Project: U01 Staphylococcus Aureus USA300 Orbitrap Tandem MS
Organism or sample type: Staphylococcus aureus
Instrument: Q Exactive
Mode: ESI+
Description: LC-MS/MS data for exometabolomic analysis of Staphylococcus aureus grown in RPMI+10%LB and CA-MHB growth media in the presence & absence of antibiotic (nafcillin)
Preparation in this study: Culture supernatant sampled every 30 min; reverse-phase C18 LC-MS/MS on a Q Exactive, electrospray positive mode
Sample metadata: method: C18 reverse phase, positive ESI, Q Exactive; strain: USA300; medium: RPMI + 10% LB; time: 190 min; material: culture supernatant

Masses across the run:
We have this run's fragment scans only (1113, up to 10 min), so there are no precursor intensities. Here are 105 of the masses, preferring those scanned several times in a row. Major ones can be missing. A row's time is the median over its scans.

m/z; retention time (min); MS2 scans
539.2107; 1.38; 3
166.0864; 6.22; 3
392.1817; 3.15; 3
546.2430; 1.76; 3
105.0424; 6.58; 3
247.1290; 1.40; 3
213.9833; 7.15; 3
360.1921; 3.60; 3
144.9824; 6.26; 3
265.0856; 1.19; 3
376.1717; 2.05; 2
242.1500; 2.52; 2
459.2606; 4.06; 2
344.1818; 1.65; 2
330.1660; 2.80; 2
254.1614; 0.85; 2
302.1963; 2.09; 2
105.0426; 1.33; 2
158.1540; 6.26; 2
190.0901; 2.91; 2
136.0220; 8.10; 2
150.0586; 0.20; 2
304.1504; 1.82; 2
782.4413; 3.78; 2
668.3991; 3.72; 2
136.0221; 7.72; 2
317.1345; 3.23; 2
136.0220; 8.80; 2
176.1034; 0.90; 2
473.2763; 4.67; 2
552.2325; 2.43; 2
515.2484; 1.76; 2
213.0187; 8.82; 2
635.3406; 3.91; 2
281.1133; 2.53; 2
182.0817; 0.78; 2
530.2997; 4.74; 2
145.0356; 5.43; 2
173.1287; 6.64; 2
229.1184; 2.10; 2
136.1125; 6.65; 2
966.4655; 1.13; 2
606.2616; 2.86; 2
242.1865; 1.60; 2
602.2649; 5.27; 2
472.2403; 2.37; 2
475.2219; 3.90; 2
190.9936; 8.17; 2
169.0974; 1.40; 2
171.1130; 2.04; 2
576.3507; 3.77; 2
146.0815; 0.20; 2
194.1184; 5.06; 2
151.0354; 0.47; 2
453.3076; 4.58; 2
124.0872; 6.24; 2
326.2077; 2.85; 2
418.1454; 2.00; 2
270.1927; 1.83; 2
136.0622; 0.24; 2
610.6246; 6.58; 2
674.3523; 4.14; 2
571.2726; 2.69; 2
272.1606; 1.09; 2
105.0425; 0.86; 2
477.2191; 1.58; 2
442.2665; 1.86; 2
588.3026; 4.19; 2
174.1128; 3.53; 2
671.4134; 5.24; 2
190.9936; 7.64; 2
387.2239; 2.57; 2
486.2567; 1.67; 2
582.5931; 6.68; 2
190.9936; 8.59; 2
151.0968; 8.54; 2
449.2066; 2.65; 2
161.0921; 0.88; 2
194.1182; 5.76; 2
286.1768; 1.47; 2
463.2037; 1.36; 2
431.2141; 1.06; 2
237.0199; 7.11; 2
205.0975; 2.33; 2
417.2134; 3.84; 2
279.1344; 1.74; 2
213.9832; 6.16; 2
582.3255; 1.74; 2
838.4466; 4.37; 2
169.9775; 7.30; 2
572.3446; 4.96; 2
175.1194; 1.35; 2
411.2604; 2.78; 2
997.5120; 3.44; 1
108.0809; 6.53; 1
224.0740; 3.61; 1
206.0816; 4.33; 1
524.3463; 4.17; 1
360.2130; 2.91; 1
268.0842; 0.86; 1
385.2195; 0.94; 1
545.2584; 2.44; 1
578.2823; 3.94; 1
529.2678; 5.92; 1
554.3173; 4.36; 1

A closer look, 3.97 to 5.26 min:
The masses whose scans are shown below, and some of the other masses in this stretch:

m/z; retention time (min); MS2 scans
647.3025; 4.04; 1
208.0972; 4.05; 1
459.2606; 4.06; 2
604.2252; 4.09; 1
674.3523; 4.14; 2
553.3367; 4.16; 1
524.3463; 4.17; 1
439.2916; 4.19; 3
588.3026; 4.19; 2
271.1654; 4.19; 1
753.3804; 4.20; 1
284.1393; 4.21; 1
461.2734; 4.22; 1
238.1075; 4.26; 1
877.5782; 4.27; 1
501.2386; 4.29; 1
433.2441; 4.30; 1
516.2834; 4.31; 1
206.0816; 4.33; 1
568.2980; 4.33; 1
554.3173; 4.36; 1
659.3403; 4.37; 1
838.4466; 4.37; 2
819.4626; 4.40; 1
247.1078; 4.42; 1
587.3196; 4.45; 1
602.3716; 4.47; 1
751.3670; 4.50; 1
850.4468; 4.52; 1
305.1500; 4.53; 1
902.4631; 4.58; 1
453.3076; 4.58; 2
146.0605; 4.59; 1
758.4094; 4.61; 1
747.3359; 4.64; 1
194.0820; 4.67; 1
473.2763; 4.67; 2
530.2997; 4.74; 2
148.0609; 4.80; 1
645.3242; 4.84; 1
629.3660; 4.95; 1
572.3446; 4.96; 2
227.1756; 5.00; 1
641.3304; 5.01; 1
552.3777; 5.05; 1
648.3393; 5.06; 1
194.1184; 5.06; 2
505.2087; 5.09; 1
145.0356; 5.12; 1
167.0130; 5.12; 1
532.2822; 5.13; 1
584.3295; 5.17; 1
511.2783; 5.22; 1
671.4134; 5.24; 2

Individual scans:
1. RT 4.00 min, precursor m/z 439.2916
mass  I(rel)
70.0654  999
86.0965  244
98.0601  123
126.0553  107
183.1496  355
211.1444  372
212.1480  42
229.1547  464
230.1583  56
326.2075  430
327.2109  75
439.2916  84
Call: Likely formula C22H38N4O5 ([M+H]+, ion C22H39N4O5+).
Peaks: 70.0654 C4H8N+; 86.0965 C5H12N+; 98.0601 C5H8NO+; 126.0553 C6H8NO2+; 183.1496 C10H19N2O+; 211.1444 C11H19N2O2+; 229.1547 C11H21N2O3+; 326.2075 C16H28N3O4+; 439.2916 C22H39N4O5+ (precursor)
Chance of each structure for C22H38N4O5 [M+H]+: CC(C)CC(N)C(=O)N1CCCC1C(=O)N1CCCC1C(=O)NC(CC(C)C)C(=O)O, p=4%; CCC(C)C(NC(=O)C1CCCN1C(=O)C1CCCN1C(=O)C(N)CC(C)C)C(=O)O (in silico), p=4%; CCC(C)C(N)C(=O)N1CCCC1C(=O)N1CCCC1C(=O)NC(C(=O)O)C(C)CC (in silico), p=3%; CCC(C)C(N)C(=O)N1CCCC1C(=O)N1CCCC1C(=O)NC(CC(C)C)C(=O)O (in silico), p=3%; not listed, p=86%

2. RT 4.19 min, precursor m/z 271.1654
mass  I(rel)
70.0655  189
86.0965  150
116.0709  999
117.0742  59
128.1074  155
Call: Likely formula C13H22N2O4 ([M+H]+, ion C13H23N2O4+).
Peaks: 70.0655 C4H8N+; 86.0965 C5H12N+; 116.0709 C5H10NO2+; 128.1074 C7H14NO+
Chance of each structure for C13H22N2O4 [M+H]+: CC(=O)NC(CC(C)C)C(=O)N1CCCC1C(=O)O, p=10%; CCC(C)C(NC(C)=O)C(=O)N1CCCC1C(=O)O (in silico), p=7%; not listed, p=83%

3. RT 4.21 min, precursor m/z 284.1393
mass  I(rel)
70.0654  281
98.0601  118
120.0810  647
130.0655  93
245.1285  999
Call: Likely cyclo(L-Trp-L-Pro), O=C1NC(Cc2c[nH]c3ccccc23)C(=O)N2CCCC12 or a close isomer (C16H17N3O2, [M+H]+). Class: Carboxylic acids and derivatives.
Peaks: 70.0654 C4H8N+; 98.0601 C5H8NO+; 120.0810 C8H10N+; 130.0655 C9H8N+; 245.1285 C14H17N2O2+ loss of C2HN

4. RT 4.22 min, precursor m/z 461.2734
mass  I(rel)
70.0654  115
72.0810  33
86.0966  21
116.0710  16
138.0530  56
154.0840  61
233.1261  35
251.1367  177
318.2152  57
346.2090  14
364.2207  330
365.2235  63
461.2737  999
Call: This mass peaks at the same time as that of scan 1, and together they fit one molecule, C22H38N4O5, as [M+H]+ there and [M+Na]+ here. The ion is then C22H38N4NaO5+.
Peaks: 70.0654 C4H8N+; 72.0810 C4H10N+; 86.0966 C5H12N+; 116.0710 C5H10NO2+; 138.0530 C5H9NNaO2+; 154.0840 C6H13NNaO2+; 233.1261 C11H18N2NaO2+; 251.1367 C11H20N2NaO3+; 318.2152 C16H29N3NaO2+; 364.2207 C17H31N3NaO4+ loss of C5H7NO; 461.2737 C22H38N4NaO5+ (precursor)

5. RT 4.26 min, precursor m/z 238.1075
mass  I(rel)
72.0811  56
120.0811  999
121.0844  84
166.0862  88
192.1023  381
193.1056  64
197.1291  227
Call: Tentatively N-lactoyl-phenylalanine, CC(O)C(=O)NC(Cc1ccccc1)C(=O)O (C12H15NO4, [M+H]+).
Peaks: 72.0811 C4H10N+; 120.0811 C8H10N+; 166.0862 C9H12NO2+ loss of C3H4O2; 192.1023 C11H14NO2+ loss of CH2O2
Chance of each structure for C12H15NO4 [M+H]+: N-lactoyl-phenylalanine, CC(O)C(=O)NC(Cc1ccccc1)C(=O)O, p=59%; 3-hydroxypropionyl phenylalanine, O=C(CCO)NC(Cc1ccccc1)C(=O)O, p=7%; not listed, p=34%

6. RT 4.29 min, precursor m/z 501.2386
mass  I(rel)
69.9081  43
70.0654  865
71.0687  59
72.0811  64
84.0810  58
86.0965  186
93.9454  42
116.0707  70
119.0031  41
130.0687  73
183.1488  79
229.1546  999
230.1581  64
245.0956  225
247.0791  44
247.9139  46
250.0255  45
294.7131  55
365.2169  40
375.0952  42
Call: Low-mass fragments fit 116.0707 C5H10NO2+, 86.0965 C5H12N+, 84.0810 C5H10N+, 72.0811 C4H10N+, 70.0654 C4H8N+. Possible markers: 86.0965 (leucine or isoleucine immonium), 70.0654 (proline immonium).

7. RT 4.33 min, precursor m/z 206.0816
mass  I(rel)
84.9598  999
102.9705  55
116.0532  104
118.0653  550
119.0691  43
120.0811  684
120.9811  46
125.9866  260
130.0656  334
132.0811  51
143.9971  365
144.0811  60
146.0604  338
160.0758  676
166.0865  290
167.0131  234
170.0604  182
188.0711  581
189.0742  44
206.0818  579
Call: Composition C11H12NO3+; not identified further.
Peaks: 118.0653 C8H8N+ loss of C3H4O3; 120.0811 C8H10N+ loss of C3H2O3; 130.0656 C9H8N+ loss of C2H4O3; 132.0811 C9H10N+ loss of C2H2O3; 144.0811 C10H10N+ loss of CH2O3; 146.0604 C9H8NO+ loss of C2H4O2; 160.0758 C10H10NO+ loss of CH2O2; 170.0604 C11H8NO+ loss of 2 H2O; 188.0711 C11H10NO2+ loss of H2O; 206.0818 C11H12NO3+ (precursor)

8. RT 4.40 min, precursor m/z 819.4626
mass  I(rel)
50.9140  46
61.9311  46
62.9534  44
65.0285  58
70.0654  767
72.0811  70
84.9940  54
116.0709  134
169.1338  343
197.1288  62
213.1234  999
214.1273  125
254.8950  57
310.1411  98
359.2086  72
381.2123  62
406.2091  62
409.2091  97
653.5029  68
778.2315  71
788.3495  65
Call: Low-mass fragments fit 169.1338 C9H17N2O+, 116.0709 C5H10NO2+, 72.0811 C4H10N+, 70.0654 C4H8N+. Possible markers: 70.0654 (proline immonium).

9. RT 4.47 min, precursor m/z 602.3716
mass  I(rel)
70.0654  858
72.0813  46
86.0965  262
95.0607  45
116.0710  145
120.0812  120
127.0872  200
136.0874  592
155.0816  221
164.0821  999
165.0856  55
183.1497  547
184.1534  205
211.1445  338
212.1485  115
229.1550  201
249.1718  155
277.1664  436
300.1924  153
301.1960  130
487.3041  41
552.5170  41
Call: Low-mass fragments fit 155.0816 C7H11N2O2+, 127.0872 C6H11N2O+, 120.0812 C8H10N+, 116.0710 C5H10NO2+, 86.0965 C5H12N+, 70.0654 C4H8N+. Possible markers: 86.0965 (leucine or isoleucine immonium), 70.0654 (proline immonium).

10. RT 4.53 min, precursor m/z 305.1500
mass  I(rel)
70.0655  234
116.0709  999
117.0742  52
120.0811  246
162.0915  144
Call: Likely CC(=O)NC(Cc1ccccc1)C(=O)N1CCCC1C(=O)O or a close isomer (C16H20N2O4, [M+H]+).
Peaks: 70.0655 C4H8N+; 116.0709 C5H10NO2+; 120.0811 C8H10N+; 162.0915 C10H12NO+

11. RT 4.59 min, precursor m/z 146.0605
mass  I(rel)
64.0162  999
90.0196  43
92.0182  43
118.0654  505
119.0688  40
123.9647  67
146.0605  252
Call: Composition C9H8NO+; not identified further. A better scan would help confirm this. Much of the strong signal is not assigned to this ion.

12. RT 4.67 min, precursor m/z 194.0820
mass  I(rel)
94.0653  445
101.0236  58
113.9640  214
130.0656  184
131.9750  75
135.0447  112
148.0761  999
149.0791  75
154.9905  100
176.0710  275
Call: Tentatively 4-Anilino-4-oxobutanoic acid, O=C(O)CCC(=O)Nc1ccccc1 (C10H11NO3, [M+H]+).
Peaks: 94.0653 C6H8N+; 101.0236 C4H5O3+ loss of C6H7N; 130.0656 C9H8N+ loss of CH2O2 + H2O; 135.0447 C8H7O2+ loss of C2H5NO; 148.0761 C9H10NO+ loss of CH2O2; 176.0710 C10H10NO2+ loss of H2O
Chance of each structure for C10H11NO3 [M+H]+: 4-Anilino-4-oxobutanoic acid, O=C(O)CCC(=O)Nc1ccccc1, p=54%; not listed, p=46%

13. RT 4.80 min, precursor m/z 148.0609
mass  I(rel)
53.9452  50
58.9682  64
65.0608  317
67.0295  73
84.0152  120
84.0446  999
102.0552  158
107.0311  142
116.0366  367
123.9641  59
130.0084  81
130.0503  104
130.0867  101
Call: Composition C5H10NO4+; not identified further. A better scan would help confirm this.
Peaks: 84.0446 C4H6NO+ loss of CH2O2 + H2O; 102.0552 C4H8NO2+ loss of CH2O2; 130.0503 C5H8NO3+ loss of H2O

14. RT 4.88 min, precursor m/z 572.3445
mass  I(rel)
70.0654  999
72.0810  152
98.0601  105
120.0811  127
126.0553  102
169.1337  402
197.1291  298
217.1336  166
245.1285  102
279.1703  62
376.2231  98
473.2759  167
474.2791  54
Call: Tentatively CC(C)CC(NC(=O)C(Cc1ccccc1)NC(=O)C1CCCN1C(=O)C1CCCN1C(=O)C(N)C(C)C)C(=O)O or a related isomer (C30H45N5O6, [M+H]+).
Peaks: 70.0654 C4H8N+; 72.0810 C4H10N+; 98.0601 C5H8NO+; 120.0811 C8H10N+; 126.0553 C6H8NO2+; 169.1337 C9H17N2O+; 197.1291 C10H17N2O2+; 217.1336 C13H17N2O+; 245.1285 C14H17N2O2+; 279.1703 C15H23N2O3+; 376.2231 C20H30N3O4+; 473.2759 C25H37N4O5+ loss of C5H9NO

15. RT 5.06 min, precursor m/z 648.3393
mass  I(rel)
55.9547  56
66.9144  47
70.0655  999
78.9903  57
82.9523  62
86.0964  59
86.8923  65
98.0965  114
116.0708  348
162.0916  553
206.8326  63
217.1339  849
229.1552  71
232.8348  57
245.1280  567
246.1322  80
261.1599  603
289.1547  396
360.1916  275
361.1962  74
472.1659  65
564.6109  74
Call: Likely formula C35H45N5O7 ([M+H]+, ion C35H46N5O7+).
Peaks: 70.0655 C4H8N+; 86.0964 C5H12N+; 98.0965 C6H12N+; 116.0708 C5H10NO2+; 162.0916 C10H12NO+; 217.1339 C13H17N2O+; 229.1552 C11H21N2O3+; 245.1280 C14H17N2O2+; 261.1599 C15H21N2O2+; 289.1547 C16H21N2O3+; 360.1916 C19H26N3O4+

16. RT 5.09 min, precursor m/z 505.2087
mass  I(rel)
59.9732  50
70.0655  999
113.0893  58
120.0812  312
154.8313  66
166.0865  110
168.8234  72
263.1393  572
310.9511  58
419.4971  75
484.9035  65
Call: Low-mass fragments fit 120.0812 C8H10N+, 70.0655 C4H8N+. Possible markers: 120.0812 (phenylalanine immonium), 70.0655 (proline immonium).

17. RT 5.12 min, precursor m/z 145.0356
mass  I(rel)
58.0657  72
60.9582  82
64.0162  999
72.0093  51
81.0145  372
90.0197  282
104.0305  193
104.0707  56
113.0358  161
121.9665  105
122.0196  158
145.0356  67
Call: Unknown.

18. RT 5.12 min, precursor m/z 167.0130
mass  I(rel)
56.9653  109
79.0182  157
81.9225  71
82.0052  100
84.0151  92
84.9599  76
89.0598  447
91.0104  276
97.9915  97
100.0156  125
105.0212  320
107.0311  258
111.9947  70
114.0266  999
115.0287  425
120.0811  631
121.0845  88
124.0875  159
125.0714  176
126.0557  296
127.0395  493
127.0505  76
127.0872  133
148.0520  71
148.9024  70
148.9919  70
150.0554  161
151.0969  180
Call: No annotation.

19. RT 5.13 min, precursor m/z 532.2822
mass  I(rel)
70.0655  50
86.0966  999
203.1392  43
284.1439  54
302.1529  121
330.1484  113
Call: Low-mass fragments fit 86.0966 C5H12N+. Possible markers: 86.0966 (leucine or isoleucine immonium). Ranked ion formulas (unconfirmed): C31H38N3O5+ 0.22.

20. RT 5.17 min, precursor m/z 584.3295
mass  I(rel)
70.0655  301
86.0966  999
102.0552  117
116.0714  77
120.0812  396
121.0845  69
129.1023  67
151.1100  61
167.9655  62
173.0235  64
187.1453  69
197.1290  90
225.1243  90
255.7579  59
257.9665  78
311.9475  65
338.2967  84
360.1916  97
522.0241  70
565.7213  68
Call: Low-mass fragments fit 129.1023 C6H13N2O+, 120.0812 C8H10N+, 116.0714 C5H10NO2+, 102.0552 C4H8NO2+, 86.0966 C5H12N+, 70.0655 C4H8N+. Possible markers: 120.0812 (phenylalanine immonium), 86.0966 (leucine or isoleucine immonium), 70.0655 (proline immonium).

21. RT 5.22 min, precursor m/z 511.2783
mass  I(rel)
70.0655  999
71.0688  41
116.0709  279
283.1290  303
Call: Low-mass fragments fit 116.0709 C5H10NO2+, 70.0655 C4H8N+. Possible markers: 70.0655 (proline immonium).

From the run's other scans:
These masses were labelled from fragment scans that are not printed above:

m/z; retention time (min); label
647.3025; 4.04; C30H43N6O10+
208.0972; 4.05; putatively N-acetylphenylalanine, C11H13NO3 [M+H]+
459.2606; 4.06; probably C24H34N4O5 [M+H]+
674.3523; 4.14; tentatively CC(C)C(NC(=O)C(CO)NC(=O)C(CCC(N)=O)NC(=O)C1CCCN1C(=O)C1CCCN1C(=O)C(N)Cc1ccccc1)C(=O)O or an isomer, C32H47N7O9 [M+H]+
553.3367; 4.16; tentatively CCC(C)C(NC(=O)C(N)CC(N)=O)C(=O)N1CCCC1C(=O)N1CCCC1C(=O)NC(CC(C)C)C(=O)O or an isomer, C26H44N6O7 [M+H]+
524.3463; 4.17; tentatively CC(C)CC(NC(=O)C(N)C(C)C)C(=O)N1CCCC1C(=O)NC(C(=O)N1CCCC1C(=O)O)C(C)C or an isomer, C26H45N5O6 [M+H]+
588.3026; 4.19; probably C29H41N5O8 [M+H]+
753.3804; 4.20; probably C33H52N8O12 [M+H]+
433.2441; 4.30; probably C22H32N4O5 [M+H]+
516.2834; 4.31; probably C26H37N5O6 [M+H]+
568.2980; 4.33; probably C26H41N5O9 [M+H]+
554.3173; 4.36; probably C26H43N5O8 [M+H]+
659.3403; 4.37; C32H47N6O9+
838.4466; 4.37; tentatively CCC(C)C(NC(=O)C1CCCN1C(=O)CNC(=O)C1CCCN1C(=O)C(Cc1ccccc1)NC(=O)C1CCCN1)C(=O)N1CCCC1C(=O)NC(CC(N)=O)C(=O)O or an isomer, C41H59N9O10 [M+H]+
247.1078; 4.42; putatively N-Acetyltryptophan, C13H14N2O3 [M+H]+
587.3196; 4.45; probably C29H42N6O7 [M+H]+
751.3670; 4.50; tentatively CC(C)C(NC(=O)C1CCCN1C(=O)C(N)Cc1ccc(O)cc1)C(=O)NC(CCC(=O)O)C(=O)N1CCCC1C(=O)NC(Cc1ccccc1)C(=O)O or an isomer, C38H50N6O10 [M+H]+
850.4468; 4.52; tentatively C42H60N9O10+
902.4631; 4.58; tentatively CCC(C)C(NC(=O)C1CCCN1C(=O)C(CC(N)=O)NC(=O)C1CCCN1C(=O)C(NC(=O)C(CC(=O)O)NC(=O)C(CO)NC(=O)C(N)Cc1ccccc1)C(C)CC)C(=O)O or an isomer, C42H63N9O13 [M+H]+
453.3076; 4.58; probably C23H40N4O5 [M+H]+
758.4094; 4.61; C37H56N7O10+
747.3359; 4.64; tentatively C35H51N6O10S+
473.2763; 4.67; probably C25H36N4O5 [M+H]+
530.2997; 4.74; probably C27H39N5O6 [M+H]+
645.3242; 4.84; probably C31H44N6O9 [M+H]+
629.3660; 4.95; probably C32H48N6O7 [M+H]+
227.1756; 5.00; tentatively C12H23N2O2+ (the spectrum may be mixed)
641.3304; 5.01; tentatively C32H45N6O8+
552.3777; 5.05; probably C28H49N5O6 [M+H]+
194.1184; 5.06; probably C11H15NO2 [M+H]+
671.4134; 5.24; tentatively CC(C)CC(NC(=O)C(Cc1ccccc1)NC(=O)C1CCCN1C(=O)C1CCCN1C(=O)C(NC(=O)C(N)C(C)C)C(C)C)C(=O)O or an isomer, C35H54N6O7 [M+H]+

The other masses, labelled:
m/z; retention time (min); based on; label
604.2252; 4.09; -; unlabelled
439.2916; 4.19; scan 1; probably C22H38N4O5 [M+H]+
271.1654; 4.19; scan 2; probably C13H22N2O4 [M+H]+
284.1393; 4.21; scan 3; likely cyclo(L-Trp-L-Pro) or an isomer, C16H17N3O2 [M+H]+
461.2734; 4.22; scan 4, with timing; probably [M+Na]+ of the molecule that gives 439.2916 (C22H38N4O5)
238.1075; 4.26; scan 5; tentatively N-lactoyl-phenylalanine, C12H15NO4 [M+H]+
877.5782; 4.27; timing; probably [2M+H]+ of the molecule that gives 439.2916 (C22H38N4O5)
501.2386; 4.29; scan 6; unlabelled
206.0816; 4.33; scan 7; C11H12NO3+
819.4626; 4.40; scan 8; unlabelled
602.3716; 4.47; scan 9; unlabelled
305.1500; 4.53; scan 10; likely CC(=O)NC(Cc1ccccc1)C(=O)N1CCCC1C(=O)O or an isomer, C16H20N2O4 [M+H]+
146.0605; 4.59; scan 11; probably C9H8NO+ (the spectrum may be mixed)
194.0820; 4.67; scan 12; tentatively 4-Anilino-4-oxobutanoic acid, C10H11NO3 [M+H]+
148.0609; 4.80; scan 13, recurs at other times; probably C5H10NO4+ (perhaps background, or a peak's tail)
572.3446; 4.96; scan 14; tentatively CC(C)CC(NC(=O)C(Cc1ccccc1)NC(=O)C1CCCN1C(=O)C1CCCN1C(=O)C(N)C(C)C)C(=O)O or an isomer, C30H45N5O6 [M+H]+
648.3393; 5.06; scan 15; probably C35H45N5O7 [M+H]+
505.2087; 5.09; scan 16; unlabelled
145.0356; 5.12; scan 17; unlabelled
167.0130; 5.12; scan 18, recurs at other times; unlabelled (perhaps background, or a peak's tail)
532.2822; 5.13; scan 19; unlabelled
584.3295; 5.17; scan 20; unlabelled
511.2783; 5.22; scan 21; unlabelled

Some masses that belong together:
- At 4.19 min, 3 masses probably come from one molecule, C22H38N4O5: 439.2916 [M+H]+, 461.2734 [M+Na]+ and 877.5782 [2M+H]+.